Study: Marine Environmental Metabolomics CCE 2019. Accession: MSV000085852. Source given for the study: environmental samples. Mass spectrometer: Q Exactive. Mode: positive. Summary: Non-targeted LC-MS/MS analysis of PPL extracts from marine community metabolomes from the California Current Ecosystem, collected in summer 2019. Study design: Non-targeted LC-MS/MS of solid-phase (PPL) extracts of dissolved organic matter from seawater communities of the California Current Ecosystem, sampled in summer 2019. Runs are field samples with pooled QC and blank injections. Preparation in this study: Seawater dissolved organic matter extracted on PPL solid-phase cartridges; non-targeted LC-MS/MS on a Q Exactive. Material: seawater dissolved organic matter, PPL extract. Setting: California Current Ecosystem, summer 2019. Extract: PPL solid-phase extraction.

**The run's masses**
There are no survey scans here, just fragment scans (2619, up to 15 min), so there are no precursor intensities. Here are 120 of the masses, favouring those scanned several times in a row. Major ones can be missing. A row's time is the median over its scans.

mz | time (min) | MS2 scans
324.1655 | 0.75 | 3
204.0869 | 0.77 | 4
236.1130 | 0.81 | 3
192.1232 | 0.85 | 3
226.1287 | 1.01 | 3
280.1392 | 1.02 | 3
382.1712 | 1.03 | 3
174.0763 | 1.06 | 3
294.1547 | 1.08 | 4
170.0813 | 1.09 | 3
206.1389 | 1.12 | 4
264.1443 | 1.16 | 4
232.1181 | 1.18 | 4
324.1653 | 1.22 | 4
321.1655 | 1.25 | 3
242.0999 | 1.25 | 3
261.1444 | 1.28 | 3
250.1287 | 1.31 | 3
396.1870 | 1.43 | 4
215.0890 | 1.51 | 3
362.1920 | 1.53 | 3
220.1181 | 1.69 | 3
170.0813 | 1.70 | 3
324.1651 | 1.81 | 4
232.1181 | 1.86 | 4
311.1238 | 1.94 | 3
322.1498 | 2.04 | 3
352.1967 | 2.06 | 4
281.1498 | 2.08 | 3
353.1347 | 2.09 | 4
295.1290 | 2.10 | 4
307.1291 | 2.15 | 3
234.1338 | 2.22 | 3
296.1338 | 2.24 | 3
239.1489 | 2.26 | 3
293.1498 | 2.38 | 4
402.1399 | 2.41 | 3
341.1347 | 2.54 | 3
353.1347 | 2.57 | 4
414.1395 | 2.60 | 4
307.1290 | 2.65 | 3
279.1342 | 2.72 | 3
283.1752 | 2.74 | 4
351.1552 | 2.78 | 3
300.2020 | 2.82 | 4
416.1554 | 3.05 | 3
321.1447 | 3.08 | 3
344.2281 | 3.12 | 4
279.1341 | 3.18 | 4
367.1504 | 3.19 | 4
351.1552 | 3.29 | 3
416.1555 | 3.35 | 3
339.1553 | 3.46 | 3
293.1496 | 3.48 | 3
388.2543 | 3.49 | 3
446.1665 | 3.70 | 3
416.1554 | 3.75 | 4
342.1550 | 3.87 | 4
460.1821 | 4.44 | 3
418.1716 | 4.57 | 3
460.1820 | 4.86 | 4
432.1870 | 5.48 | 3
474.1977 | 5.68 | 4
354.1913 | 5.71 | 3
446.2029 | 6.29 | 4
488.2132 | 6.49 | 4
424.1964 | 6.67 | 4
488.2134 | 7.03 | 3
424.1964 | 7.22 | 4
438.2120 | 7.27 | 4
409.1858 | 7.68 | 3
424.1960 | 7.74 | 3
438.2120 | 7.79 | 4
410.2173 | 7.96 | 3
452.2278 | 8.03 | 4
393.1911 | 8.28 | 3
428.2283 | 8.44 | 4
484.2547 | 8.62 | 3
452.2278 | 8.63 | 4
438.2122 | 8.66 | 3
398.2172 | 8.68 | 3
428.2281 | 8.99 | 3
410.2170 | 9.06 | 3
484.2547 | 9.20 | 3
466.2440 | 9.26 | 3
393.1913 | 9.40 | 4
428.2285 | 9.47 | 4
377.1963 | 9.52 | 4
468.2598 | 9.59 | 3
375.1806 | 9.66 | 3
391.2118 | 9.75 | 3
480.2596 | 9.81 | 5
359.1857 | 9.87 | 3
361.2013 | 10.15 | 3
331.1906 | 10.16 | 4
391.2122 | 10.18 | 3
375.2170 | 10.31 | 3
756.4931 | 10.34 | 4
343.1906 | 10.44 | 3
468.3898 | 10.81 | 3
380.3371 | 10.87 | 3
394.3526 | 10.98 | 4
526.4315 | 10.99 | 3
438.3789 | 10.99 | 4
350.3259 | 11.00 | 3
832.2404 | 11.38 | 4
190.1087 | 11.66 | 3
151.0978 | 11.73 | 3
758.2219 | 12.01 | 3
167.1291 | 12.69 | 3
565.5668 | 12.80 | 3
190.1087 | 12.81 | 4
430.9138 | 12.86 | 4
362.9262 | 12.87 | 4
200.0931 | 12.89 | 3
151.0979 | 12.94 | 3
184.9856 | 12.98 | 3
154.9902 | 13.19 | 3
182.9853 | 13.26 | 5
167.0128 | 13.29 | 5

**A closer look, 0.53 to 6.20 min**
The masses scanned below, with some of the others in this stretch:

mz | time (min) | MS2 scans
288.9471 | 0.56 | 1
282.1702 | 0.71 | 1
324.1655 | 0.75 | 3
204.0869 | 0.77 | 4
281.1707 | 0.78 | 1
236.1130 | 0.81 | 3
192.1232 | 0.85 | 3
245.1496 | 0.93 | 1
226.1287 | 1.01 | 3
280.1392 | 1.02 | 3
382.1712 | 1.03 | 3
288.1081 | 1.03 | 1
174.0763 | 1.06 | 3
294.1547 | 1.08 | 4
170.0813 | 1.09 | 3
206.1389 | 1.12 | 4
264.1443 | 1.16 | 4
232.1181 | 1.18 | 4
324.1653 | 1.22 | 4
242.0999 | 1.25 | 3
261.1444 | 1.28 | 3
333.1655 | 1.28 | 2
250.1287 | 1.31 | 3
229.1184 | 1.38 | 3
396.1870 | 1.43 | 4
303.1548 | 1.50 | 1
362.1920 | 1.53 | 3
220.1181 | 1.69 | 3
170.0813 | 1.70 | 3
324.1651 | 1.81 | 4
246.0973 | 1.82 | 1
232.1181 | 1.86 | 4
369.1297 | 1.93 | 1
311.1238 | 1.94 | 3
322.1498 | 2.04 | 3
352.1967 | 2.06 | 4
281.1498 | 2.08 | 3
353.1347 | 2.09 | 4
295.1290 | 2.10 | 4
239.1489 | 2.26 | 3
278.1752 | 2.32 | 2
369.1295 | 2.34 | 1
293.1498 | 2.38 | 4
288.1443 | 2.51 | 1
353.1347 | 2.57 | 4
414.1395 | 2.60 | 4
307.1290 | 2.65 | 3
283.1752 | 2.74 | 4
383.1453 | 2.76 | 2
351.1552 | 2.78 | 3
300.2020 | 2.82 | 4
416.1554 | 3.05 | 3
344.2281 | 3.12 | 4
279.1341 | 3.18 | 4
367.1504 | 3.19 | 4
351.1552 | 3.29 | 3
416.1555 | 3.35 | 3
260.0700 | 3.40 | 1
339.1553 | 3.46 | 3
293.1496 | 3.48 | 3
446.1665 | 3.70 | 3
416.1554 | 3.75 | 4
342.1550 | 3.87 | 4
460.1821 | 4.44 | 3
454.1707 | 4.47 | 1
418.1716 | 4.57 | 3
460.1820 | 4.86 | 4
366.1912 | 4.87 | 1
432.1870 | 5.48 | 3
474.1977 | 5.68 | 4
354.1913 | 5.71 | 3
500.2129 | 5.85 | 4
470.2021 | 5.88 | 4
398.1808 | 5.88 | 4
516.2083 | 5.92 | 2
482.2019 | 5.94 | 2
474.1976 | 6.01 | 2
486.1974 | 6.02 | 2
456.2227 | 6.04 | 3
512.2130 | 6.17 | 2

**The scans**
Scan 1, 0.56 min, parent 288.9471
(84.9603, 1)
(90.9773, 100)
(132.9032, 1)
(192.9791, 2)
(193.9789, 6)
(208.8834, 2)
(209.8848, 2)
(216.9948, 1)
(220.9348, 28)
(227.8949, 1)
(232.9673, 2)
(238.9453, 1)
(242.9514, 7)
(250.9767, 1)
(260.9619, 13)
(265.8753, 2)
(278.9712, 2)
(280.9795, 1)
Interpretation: Reads as inorganic or metal-containing ion.

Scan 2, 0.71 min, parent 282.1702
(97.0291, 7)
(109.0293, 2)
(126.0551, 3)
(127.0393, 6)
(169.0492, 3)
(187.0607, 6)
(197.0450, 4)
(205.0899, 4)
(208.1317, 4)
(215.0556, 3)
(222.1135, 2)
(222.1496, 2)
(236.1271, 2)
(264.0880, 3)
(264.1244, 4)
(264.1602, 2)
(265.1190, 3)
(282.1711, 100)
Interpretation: Ion formula C15H24NO4+; adduct and structure open.
Fragment ions:
m/z 282.1711 C15H24NO4+ precursor
m/z 264.1602 C15H22NO3+ (H2O lost)
m/z 222.1496 C13H20NO2+ (C2H4O2 lost)
m/z 222.1135 C12H16NO3+ (C3H8O lost)
m/z 127.0393 C6H7O3+
m/z 126.0551 C6H8NO2+
m/z 109.0293 C6H5O2+
m/z 97.0291 C5H5O2+

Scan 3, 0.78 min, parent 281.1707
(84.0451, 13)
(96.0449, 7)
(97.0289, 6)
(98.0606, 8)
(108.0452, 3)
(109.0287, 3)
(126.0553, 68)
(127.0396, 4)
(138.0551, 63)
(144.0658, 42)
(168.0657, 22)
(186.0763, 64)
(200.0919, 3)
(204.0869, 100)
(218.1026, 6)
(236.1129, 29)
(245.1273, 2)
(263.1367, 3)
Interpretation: Likely formula C11H21NO6 ([M+NH4]+, ion C11H25N2O6+). Class: Organooxygen compounds.
Fragment ions:
m/z 236.1129 C9H18NO6+ (C2H7N lost)
m/z 218.1026 C9H16NO5+
m/z 204.0869 C8H14NO5+
m/z 186.0763 C8H12NO4+
m/z 168.0657 C8H10NO3+
m/z 144.0658 C6H10NO3+
m/z 138.0551 C7H8NO2+
m/z 127.0396 C6H7O3+
m/z 126.0553 C6H8NO2+
m/z 98.0606 C5H8NO+
m/z 97.0289 C5H5O2+
m/z 96.0449 C5H6NO+
m/z 84.0451 C4H6NO+
Possible structures for C11H21NO6 [M+NH4]+ (probability):
0.41 CC(=O)NC1C(OC(C)C)OC(CO)C(O)C1O
0.26 CCCOC1OC(CO)C(O)C(O)C1NC(C)=O
0.33 none of these

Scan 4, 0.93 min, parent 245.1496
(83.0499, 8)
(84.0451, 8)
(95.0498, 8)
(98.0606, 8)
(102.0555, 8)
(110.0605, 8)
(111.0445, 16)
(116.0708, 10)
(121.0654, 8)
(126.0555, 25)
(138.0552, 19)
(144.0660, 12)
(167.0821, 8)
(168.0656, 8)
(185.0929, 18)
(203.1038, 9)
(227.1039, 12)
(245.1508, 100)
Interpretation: Ion formula C11H21N2O4+; adduct and structure open.
Fragment ions:
m/z 245.1508 C11H21N2O4+ precursor
m/z 203.1038 C8H15N2O4+ (C3H6 lost)
m/z 185.0929 C8H13N2O3+ (C3H8O lost)
m/z 168.0656 C8H10NO3+
m/z 167.0821 C8H11N2O2+
m/z 144.0660 C6H10NO3+
m/z 126.0555 C6H8NO2+
m/z 121.0654 C8H9O+
m/z 116.0708 C5H10NO2+
m/z 111.0445 C6H7O2+
m/z 110.0605 C6H8NO+
m/z 102.0555 C4H8NO2+
m/z 98.0606 C5H8NO+
m/z 95.0498 C6H7O+
m/z 84.0451 C4H6NO+
m/z 83.0499 C5H7O+

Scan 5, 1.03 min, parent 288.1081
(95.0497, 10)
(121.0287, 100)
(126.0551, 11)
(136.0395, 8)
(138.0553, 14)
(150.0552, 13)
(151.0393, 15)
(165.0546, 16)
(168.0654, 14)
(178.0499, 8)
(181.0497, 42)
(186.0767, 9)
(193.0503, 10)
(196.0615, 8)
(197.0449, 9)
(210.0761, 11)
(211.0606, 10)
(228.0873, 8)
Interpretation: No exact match. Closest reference: N-acetylneuraminate, CC(=O)NC1C(O)CC(O)(C(=O)O)OC1C(O)C(O)CO ([M+H-2H2O]+ 274.0921), shifted by +14.0157 (+CH2). (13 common, 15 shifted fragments) That gives C12H18NO7+. Treat the relationship as a lead only.
Fragment ions:
m/z 228.0873 C10H14NO5+ (C2H4O2 lost)
m/z 211.0606 C10H11O5+ (C2H7NO2 lost)
m/z 210.0761 C10H12NO4+ (C2H6O3 lost)
m/z 197.0449 C9H9O5+ (C3H9NO2 lost)
m/z 196.0615 C9H10NO4+ (C3H8O3 lost)
m/z 193.0503 C10H9O4+
m/z 186.0767 C8H12NO4+
m/z 181.0497 C9H9O4+
m/z 178.0499 C9H8NO3+
m/z 168.0654 C8H10NO3+
m/z 165.0546 C9H9O3+
m/z 151.0393 C8H7O3+
m/z 150.0552 C8H8NO2+
m/z 138.0553 C7H8NO2+
m/z 136.0395 C7H6NO2+
m/z 126.0551 C6H8NO2+
m/z 121.0287 C7H5O2+
m/z 95.0497 C6H7O+

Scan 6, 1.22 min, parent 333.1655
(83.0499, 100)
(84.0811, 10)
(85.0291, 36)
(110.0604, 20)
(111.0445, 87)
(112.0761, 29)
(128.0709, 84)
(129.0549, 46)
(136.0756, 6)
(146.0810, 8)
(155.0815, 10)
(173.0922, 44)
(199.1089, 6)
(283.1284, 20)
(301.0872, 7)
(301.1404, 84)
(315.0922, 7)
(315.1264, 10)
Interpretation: Likely formula C14H24N2O7 ([M+H]+, ion C14H25N2O7+).
Fragment ions:
m/z 301.1404 C13H21N2O6+ (CH4O lost)
m/z 199.1089 C9H15N2O3+
m/z 173.0922 C7H13N2O3+
m/z 155.0815 C7H11N2O2+
m/z 146.0810 C6H12NO3+
m/z 136.0756 C8H10NO+
m/z 129.0549 C6H9O3+
m/z 128.0709 C6H10NO2+
m/z 112.0761 C6H10NO+
m/z 111.0445 C6H7O2+
m/z 110.0604 C6H8NO+
m/z 85.0291 C4H5O2+
m/z 84.0811 C5H10N+
m/z 83.0499 C5H7O+

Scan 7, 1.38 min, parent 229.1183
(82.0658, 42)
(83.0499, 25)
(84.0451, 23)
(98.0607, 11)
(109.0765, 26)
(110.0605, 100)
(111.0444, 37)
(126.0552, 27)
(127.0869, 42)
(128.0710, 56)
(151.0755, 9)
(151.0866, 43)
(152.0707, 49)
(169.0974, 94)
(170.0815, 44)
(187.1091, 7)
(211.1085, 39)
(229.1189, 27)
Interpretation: Ion formula C10H17N2O4+; adduct and structure open.
Fragment ions:
m/z 229.1189 C10H17N2O4+ precursor
m/z 211.1085 C10H15N2O3+ (H2O lost)
m/z 187.1091 C8H15N2O3+ (C2H2O lost)
m/z 170.0815 C8H12NO3+ (C2H5NO lost)
m/z 169.0974 C8H13N2O2+ (C2H4O2 lost)
m/z 152.0707 C8H10NO2+ (C2H7NO2 lost)
m/z 151.0866 C8H11N2O+ (C2H6O3 lost)
m/z 151.0755 C9H11O2+ (CH6N2O2 lost)
m/z 128.0710 C6H10NO2+
m/z 127.0869 C6H11N2O+
m/z 126.0552 C6H8NO2+
m/z 111.0444 C6H7O2+
m/z 110.0605 C6H8NO+
m/z 109.0765 C6H9N2+
m/z 98.0607 C5H8NO+
m/z 84.0451 C4H6NO+
m/z 83.0499 C5H7O+
m/z 82.0658 C5H8N+

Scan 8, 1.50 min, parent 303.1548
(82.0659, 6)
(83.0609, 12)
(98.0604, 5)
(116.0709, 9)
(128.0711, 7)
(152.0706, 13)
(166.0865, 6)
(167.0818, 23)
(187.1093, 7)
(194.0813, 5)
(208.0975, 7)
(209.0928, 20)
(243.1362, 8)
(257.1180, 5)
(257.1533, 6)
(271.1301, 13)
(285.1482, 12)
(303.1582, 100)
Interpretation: Mass differences fit CH4O to 271.1301. Tentative formulas, best first: C13H23N2O6+ 0.89. The first would be C13H22N2O6 as [M+H]+. Assuming C13H23N2O6+: assigned product ions: 271.1301 C12H19N2O5+, 209.0928 C10H13N2O3+, 208.0975 C11H14NO3+, 194.0813 C10H12NO3+, 187.1093 C8H15N2O3+, 167.0818 C8H11N2O2+, 166.0865 C9H12NO2+, 152.0706 C8H10NO2+, 128.0711 C6H10NO2+, 116.0709 C5H10NO2+, 98.0604 C5H8NO+, 83.0609 C4H7N2+, 82.0659 C5H8N+. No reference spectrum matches.

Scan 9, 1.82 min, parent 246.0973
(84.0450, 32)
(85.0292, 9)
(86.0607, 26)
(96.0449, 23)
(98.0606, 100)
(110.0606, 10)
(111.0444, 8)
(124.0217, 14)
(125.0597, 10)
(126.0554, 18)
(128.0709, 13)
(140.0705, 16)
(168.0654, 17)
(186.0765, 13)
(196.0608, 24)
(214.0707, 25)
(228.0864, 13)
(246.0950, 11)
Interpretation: Ion formula C10H16NO6+; adduct and structure open.
Fragment ions:
m/z 196.0608 C9H10NO4+
m/z 186.0765 C8H12NO4+ (C2H4O2 lost)
m/z 168.0654 C8H10NO3+ (C2H6O3 lost)
m/z 140.0705 C7H10NO2+
m/z 128.0709 C6H10NO2+
m/z 126.0554 C6H8NO2+
m/z 125.0597 C7H9O2+
m/z 111.0444 C6H7O2+
m/z 110.0606 C6H8NO+
m/z 98.0606 C5H8NO+
m/z 96.0449 C5H6NO+
m/z 86.0607 C4H8NO+
m/z 85.0292 C4H5O2+
m/z 84.0450 C4H6NO+

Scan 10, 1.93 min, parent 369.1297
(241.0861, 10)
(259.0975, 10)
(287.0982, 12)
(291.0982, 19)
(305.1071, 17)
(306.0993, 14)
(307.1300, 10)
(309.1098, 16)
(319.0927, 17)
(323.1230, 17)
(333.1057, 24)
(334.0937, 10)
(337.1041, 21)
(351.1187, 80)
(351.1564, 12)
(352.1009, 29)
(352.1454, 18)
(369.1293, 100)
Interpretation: Ion formula C16H21N2O8+; adduct and structure open.
Fragment ions:
m/z 369.1293 C16H21N2O8+ precursor
m/z 351.1187 C16H19N2O7+ (H2O lost)
m/z 337.1041 C15H17N2O7+ (CH4O lost)
m/z 334.0937 C16H16NO7+ (H2O + NH3 lost)
m/z 319.0927 C15H15N2O6+
m/z 309.1098 C14H17N2O6+ (C2H4O2 lost)
m/z 307.1300 C15H19N2O5+ (CH2O3 lost)
m/z 306.0993 C15H16NO6+ (CH5NO2 lost)
m/z 291.0982 C14H15N2O5+ (C2H6O3 lost)
m/z 259.0975 C15H15O4+
m/z 241.0861 C15H13O3+

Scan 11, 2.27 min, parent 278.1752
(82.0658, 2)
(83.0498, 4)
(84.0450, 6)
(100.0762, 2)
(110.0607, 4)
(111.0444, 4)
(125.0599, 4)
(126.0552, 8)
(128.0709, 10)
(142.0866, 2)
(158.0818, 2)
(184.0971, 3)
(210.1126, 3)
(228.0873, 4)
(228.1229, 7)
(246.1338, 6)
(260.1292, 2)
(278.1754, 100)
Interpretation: Ion formula C16H24NO3+; adduct and structure open.
Fragment ions:
m/z 278.1754 C16H24NO3+ precursor
m/z 210.1126 C11H16NO3+ (C5H8 lost)
m/z 184.0971 C9H14NO3+ (C7H10 lost)
m/z 158.0818 C7H12NO3+
m/z 142.0866 C7H12NO2+
m/z 128.0709 C6H10NO2+
m/z 126.0552 C6H8NO2+
m/z 125.0599 C7H9O2+
m/z 111.0444 C6H7O2+
m/z 110.0607 C6H8NO+
m/z 100.0762 C5H10NO+
m/z 84.0450 C4H6NO+
m/z 83.0498 C5H7O+
m/z 82.0658 C5H8N+

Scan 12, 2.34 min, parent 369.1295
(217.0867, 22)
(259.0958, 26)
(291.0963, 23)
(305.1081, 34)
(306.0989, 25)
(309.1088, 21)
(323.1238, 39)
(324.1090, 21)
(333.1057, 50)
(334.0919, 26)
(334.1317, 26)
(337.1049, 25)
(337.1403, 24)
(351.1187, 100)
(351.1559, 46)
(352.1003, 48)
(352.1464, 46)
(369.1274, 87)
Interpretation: Ion formula C16H21N2O8+; adduct and structure open.
Fragment ions:
m/z 369.1274 C16H21N2O8+ precursor
m/z 351.1187 C16H19N2O7+ (H2O lost)
m/z 337.1049 C15H17N2O7+ (CH4O lost)
m/z 324.1090 C15H18NO7+ (CH3NO lost)
m/z 323.1238 C15H19N2O6+ (CH2O2 lost)
m/z 309.1088 C14H17N2O6+ (C2H4O2 lost)
m/z 306.0989 C15H16NO6+ (CH5NO2 lost)
m/z 291.0963 C11H17NO8+•
m/z 217.0867 C13H13O3+

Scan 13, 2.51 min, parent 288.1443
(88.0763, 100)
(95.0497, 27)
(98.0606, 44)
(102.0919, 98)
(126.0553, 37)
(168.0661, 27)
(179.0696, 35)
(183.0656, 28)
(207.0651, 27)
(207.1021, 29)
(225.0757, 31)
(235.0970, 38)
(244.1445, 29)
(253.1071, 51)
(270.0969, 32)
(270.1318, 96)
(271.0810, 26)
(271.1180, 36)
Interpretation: Ion formula C13H22NO6+; adduct and structure open.
Fragment ions:
m/z 271.1180 C13H19O6+ (NH3 lost)
m/z 253.1071 C13H17O5+ (H2O + NH3 lost)
m/z 235.0970 C13H15O4+ (2 H2O + NH3 lost)
m/z 225.0757 C11H13O5+
m/z 207.1021 C12H15O3+
m/z 207.0651 C11H11O4+
m/z 183.0656 C9H11O4+
m/z 168.0661 C8H10NO3+
m/z 126.0553 C6H8NO2+
m/z 102.0919 C5H12NO+
m/z 98.0606 C5H8NO+
m/z 95.0497 C6H7O+
m/z 88.0763 C4H10NO+

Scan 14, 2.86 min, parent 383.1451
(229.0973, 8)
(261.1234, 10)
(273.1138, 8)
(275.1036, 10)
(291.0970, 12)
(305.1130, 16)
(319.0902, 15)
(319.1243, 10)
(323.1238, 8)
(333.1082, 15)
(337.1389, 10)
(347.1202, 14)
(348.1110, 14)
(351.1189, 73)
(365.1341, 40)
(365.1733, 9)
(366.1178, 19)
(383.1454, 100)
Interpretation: Likely formula C17H22N2O8 ([M+H]+, ion C17H23N2O8+).
Fragment ions:
m/z 383.1454 C17H23N2O8+ precursor
m/z 351.1189 C16H19N2O7+ (CH4O lost)
m/z 333.1082 C16H17N2O6+
m/z 323.1238 C15H19N2O6+ (C2H4O2 lost)
m/z 305.1130 C12H19NO8+•
m/z 291.0970 C11H17NO8+•
m/z 275.1036 C14H15N2O4+
m/z 273.1138 C16H17O4+
m/z 261.1234 C14H17N2O3+
m/z 229.0973 C13H13N2O2+

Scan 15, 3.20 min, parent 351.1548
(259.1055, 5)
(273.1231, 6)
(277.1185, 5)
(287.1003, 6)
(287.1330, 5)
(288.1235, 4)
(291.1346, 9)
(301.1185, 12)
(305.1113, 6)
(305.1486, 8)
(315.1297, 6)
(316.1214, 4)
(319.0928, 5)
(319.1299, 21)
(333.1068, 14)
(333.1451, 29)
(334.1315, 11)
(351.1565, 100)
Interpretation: Ion formula C17H23N2O6+; adduct and structure open.
Fragment ions:
m/z 351.1565 C17H23N2O6+ precursor
m/z 333.1451 C17H21N2O5+ (H2O lost)
m/z 319.1299 C16H19N2O5+ (CH4O lost)
m/z 301.1185 C16H17N2O4+
m/z 291.1346 C15H19N2O4+ (C2H4O2 lost)
m/z 288.1235 C16H18NO4+ (CH5NO2 lost)
m/z 277.1185 C14H17N2O4+ (C3H6O2 lost)
m/z 259.1055 C11H17NO6+•

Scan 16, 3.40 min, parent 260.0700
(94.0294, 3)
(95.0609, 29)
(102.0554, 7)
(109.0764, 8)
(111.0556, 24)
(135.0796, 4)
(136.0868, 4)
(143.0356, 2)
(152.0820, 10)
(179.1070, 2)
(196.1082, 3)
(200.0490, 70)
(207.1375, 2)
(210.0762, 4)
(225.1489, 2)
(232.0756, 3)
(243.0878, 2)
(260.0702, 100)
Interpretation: Likely formula C9H13N3O4S ([M+H]+, ion C9H14N3O4S+). Class: Carboxylic acids and derivatives.
Fragment ions:
m/z 260.0702 C9H14N3O4S+ precursor
m/z 232.0756 C8H14N3O3S+ (CO lost)
m/z 200.0490 C7H10N3O2S+ (C2H4O2 lost)
m/z 196.1082 C9H14N3O2+ (O2S lost)
m/z 152.0820 C7H10N3O+
m/z 136.0868 C7H10N3+
m/z 111.0556 C5H7N2O+
m/z 109.0764 C6H9N2+
m/z 102.0554 C4H8NO2+
m/z 95.0609 C5H7N2+
m/z 94.0294 C5H4NO+

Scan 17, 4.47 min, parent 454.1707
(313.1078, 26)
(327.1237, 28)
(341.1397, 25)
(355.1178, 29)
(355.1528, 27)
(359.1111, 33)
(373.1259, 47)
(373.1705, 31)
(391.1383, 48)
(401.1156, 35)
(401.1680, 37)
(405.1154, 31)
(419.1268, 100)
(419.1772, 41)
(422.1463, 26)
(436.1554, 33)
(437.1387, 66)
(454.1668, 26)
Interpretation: Tentative composition C21H28NO10+. This ion alone may not settle the call.

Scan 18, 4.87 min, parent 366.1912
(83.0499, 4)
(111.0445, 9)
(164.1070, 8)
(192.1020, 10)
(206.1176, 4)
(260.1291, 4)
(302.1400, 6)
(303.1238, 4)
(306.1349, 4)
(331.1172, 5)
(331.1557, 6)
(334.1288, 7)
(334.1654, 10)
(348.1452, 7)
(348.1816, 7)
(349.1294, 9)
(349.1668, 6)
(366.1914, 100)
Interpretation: Likely formula C19H27NO6 ([M+H]+, ion C19H28NO6+).
Fragment ions:
m/z 366.1914 C19H28NO6+ precursor
m/z 349.1668 C19H25O6+ (NH3 lost)
m/z 348.1816 C19H26NO5+ (H2O lost)
m/z 334.1654 C18H24NO5+ (CH4O lost)
m/z 331.1557 C19H23O5+ (H2O + NH3 lost)
m/z 306.1349 C16H20NO5+ (C3H8O lost)
m/z 303.1238 C17H19O5+
m/z 302.1400 C17H20NO4+
m/z 260.1291 C15H18NO3+
m/z 206.1176 C12H16NO2+
m/z 192.1020 C11H14NO2+
m/z 164.1070 C10H14NO+
m/z 111.0445 C6H7O2+
m/z 83.0499 C5H7O+

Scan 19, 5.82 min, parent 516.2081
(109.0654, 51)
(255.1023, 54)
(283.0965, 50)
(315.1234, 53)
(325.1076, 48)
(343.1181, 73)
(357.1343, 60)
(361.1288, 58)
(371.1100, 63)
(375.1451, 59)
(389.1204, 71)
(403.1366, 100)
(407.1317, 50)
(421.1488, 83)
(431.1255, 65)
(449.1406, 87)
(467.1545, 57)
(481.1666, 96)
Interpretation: Tentative composition C23H34NO12+.

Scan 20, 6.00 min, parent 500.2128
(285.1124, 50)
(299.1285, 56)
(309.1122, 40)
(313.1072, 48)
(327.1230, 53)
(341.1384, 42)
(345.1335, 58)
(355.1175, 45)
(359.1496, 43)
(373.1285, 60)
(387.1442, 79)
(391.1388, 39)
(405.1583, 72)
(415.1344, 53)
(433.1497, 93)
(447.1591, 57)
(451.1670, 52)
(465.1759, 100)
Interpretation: Likely formula C23H30O11 ([M+NH4]+, ion C23H34NO11+).

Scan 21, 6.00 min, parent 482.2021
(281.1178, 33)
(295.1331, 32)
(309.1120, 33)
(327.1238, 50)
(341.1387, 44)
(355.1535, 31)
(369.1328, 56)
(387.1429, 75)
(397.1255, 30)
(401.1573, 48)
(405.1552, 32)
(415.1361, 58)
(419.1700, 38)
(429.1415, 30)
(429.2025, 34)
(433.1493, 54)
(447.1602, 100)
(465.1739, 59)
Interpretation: Ion formula C23H32NO10+; adduct and structure open.

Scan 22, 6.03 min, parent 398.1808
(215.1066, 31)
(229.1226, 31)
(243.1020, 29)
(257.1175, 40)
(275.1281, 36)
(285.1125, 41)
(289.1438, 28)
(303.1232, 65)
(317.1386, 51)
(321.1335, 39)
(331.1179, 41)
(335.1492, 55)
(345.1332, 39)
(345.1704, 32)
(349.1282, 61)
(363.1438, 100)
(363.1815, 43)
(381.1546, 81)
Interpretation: Likely formula C19H24O8 ([M+NH4]+, ion C19H28NO8+).
Fragment ions:
m/z 381.1546 C19H25O8+ (NH3 lost)
m/z 349.1282 C18H21O7+
m/z 335.1492 C18H23O6+ (CH5NO2 lost)
m/z 331.1179 C18H19O6+
m/z 321.1335 C17H21O6+ (C2H7NO2 lost)
m/z 317.1386 C18H21O5+
m/z 303.1232 C17H19O5+
m/z 289.1438 C17H21O4+
m/z 285.1125 C17H17O4+
m/z 275.1281 C16H19O4+
m/z 257.1175 C16H17O3+
m/z 229.1226 C15H17O2+
m/z 215.1066 C14H15O2+

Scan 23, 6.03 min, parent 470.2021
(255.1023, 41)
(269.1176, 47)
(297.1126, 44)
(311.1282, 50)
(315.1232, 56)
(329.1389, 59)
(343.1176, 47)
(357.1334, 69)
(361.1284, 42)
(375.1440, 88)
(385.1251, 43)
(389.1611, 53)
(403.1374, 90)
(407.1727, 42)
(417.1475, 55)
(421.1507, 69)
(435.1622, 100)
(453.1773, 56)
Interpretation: Likely formula C22H28O10 ([M+NH4]+, ion C22H32NO10+).
Fragment ions:
m/z 453.1773 C22H29O10+ (NH3 lost)
m/z 421.1507 C21H25O9+
m/z 407.1727 C21H27O8+ (CH5NO2 lost)
m/z 389.1611 C21H25O7+
m/z 375.1440 C20H23O7+
m/z 361.1284 C19H21O7+
m/z 357.1334 C20H21O6+
m/z 343.1176 C19H19O6+
m/z 329.1389 C19H21O5+
m/z 311.1282 C19H19O4+
m/z 255.1023 C16H15O3+

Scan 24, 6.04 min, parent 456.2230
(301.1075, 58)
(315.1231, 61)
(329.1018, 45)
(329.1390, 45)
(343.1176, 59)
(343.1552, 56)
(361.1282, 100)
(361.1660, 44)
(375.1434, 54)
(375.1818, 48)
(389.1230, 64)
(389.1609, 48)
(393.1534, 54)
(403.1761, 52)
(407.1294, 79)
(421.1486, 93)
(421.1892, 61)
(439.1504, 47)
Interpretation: Likely formula C22H30O9 ([M+NH4]+, ion C22H34NO9+).

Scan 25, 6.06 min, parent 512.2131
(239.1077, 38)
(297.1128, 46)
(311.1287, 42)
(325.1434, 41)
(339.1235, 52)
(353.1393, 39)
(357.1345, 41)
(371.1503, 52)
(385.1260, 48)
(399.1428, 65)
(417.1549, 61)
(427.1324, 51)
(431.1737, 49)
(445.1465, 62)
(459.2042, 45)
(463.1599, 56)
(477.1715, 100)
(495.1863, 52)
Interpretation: Ion formula C24H34NO11+; adduct and structure open.

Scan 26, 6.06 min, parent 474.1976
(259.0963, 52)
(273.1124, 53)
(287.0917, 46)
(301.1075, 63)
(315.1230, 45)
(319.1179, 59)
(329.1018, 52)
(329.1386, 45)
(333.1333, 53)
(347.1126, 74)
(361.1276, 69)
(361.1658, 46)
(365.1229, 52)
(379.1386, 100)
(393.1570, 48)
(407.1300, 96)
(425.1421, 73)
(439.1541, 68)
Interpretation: Likely formula C21H28O11 ([M+NH4]+, ion C21H32NO11+).

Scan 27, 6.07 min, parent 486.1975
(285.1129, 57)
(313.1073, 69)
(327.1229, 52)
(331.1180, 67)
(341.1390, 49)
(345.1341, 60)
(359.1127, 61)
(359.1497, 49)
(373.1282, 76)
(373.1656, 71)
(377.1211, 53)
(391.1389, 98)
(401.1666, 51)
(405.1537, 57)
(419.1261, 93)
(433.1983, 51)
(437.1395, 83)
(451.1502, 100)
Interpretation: Likely formula C22H28O11 ([M+NH4]+, ion C22H32NO11+).

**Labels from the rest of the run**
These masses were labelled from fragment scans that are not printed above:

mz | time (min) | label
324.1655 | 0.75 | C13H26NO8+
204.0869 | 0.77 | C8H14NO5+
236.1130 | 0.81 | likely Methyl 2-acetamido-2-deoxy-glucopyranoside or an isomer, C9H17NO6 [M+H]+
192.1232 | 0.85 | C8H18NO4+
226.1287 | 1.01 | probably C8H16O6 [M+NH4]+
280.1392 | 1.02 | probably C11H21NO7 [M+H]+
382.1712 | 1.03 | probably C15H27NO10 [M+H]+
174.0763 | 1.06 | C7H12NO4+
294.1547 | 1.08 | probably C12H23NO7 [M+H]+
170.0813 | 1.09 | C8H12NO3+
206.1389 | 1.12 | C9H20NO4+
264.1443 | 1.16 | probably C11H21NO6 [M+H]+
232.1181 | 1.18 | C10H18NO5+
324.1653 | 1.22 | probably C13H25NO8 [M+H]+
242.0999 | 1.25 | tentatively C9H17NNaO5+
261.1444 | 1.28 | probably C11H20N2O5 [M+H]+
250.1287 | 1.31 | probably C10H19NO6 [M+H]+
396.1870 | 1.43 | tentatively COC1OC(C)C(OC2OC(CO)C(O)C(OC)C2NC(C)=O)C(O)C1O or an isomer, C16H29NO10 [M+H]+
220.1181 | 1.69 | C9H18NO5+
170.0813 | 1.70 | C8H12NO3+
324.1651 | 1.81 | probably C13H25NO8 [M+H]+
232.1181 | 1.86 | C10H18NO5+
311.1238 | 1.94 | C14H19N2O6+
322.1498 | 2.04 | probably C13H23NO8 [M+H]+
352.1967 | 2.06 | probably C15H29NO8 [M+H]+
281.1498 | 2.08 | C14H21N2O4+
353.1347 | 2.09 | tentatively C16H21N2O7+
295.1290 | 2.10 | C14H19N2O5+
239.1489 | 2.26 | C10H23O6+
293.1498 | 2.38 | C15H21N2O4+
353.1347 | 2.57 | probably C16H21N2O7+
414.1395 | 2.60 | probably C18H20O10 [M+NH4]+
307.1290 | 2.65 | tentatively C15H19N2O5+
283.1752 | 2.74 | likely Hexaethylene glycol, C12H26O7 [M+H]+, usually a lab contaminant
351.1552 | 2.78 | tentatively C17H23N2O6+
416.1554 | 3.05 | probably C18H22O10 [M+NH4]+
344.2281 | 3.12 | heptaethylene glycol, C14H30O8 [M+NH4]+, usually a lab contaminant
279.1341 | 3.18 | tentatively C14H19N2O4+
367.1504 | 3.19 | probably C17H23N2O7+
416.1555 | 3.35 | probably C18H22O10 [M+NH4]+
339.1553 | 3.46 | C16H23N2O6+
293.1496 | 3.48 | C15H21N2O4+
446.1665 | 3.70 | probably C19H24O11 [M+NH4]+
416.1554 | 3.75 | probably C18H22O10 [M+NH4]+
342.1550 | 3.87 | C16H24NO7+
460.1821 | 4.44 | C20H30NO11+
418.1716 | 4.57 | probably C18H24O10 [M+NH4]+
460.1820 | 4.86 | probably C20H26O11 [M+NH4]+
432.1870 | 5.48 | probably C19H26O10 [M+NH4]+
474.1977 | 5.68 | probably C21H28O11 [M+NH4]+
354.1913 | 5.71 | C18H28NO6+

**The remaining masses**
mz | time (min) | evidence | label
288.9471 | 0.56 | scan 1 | probably an inorganic or metal-containing ion
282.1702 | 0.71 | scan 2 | C15H24NO4+
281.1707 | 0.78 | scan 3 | probably C11H21NO6 [M+NH4]+
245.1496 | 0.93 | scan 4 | C11H21N2O4+
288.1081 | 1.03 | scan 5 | C12H18NO7+
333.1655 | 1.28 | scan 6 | probably C14H24N2O7 [M+H]+
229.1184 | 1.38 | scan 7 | C10H17N2O4+
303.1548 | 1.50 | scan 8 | unlabelled
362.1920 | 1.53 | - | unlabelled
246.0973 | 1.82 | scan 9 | C10H16NO6+
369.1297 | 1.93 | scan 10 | C16H21N2O8+
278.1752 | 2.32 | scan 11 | C16H24NO3+
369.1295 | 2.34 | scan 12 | C16H21N2O8+
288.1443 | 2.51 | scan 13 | C13H22NO6+
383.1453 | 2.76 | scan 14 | probably C17H22N2O8 [M+H]+
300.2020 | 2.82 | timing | probably [M+NH4]+ of the molecule that gives 283.1752 (likely Hexaethylene glycol), usually a lab contaminant
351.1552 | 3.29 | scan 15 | C17H23N2O6+
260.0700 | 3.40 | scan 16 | probably C9H13N3O4S [M+H]+
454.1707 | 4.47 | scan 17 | tentatively C21H28NO10+
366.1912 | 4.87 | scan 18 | probably C19H27NO6 [M+H]+
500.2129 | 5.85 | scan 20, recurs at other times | probably C23H30O11 [M+NH4]+ (perhaps background, or a peak's tail)
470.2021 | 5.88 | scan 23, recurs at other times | probably C22H28O10 [M+NH4]+ (perhaps background, or a peak's tail)
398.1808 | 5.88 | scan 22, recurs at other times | probably C19H24O8 [M+NH4]+ (perhaps background, or a peak's tail)
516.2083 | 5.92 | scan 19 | tentatively C23H34NO12+
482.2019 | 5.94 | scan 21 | probably C23H32NO10+
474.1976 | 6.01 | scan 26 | probably C21H28O11 [M+NH4]+
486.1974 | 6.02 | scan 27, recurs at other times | probably C22H28O11 [M+NH4]+ (perhaps background, or a peak's tail)
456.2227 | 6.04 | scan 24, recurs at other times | probably C22H30O9 [M+NH4]+ (perhaps background, or a peak's tail)
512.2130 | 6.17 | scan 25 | probably C24H34NO11+

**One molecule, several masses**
- At 2.74 min, 2 masses probably come from one molecule, likely Hexaethylene glycol (C12H26O7), usually a lab contaminant: 283.1752 [M+H]+ and 300.2020 [M+NH4]+.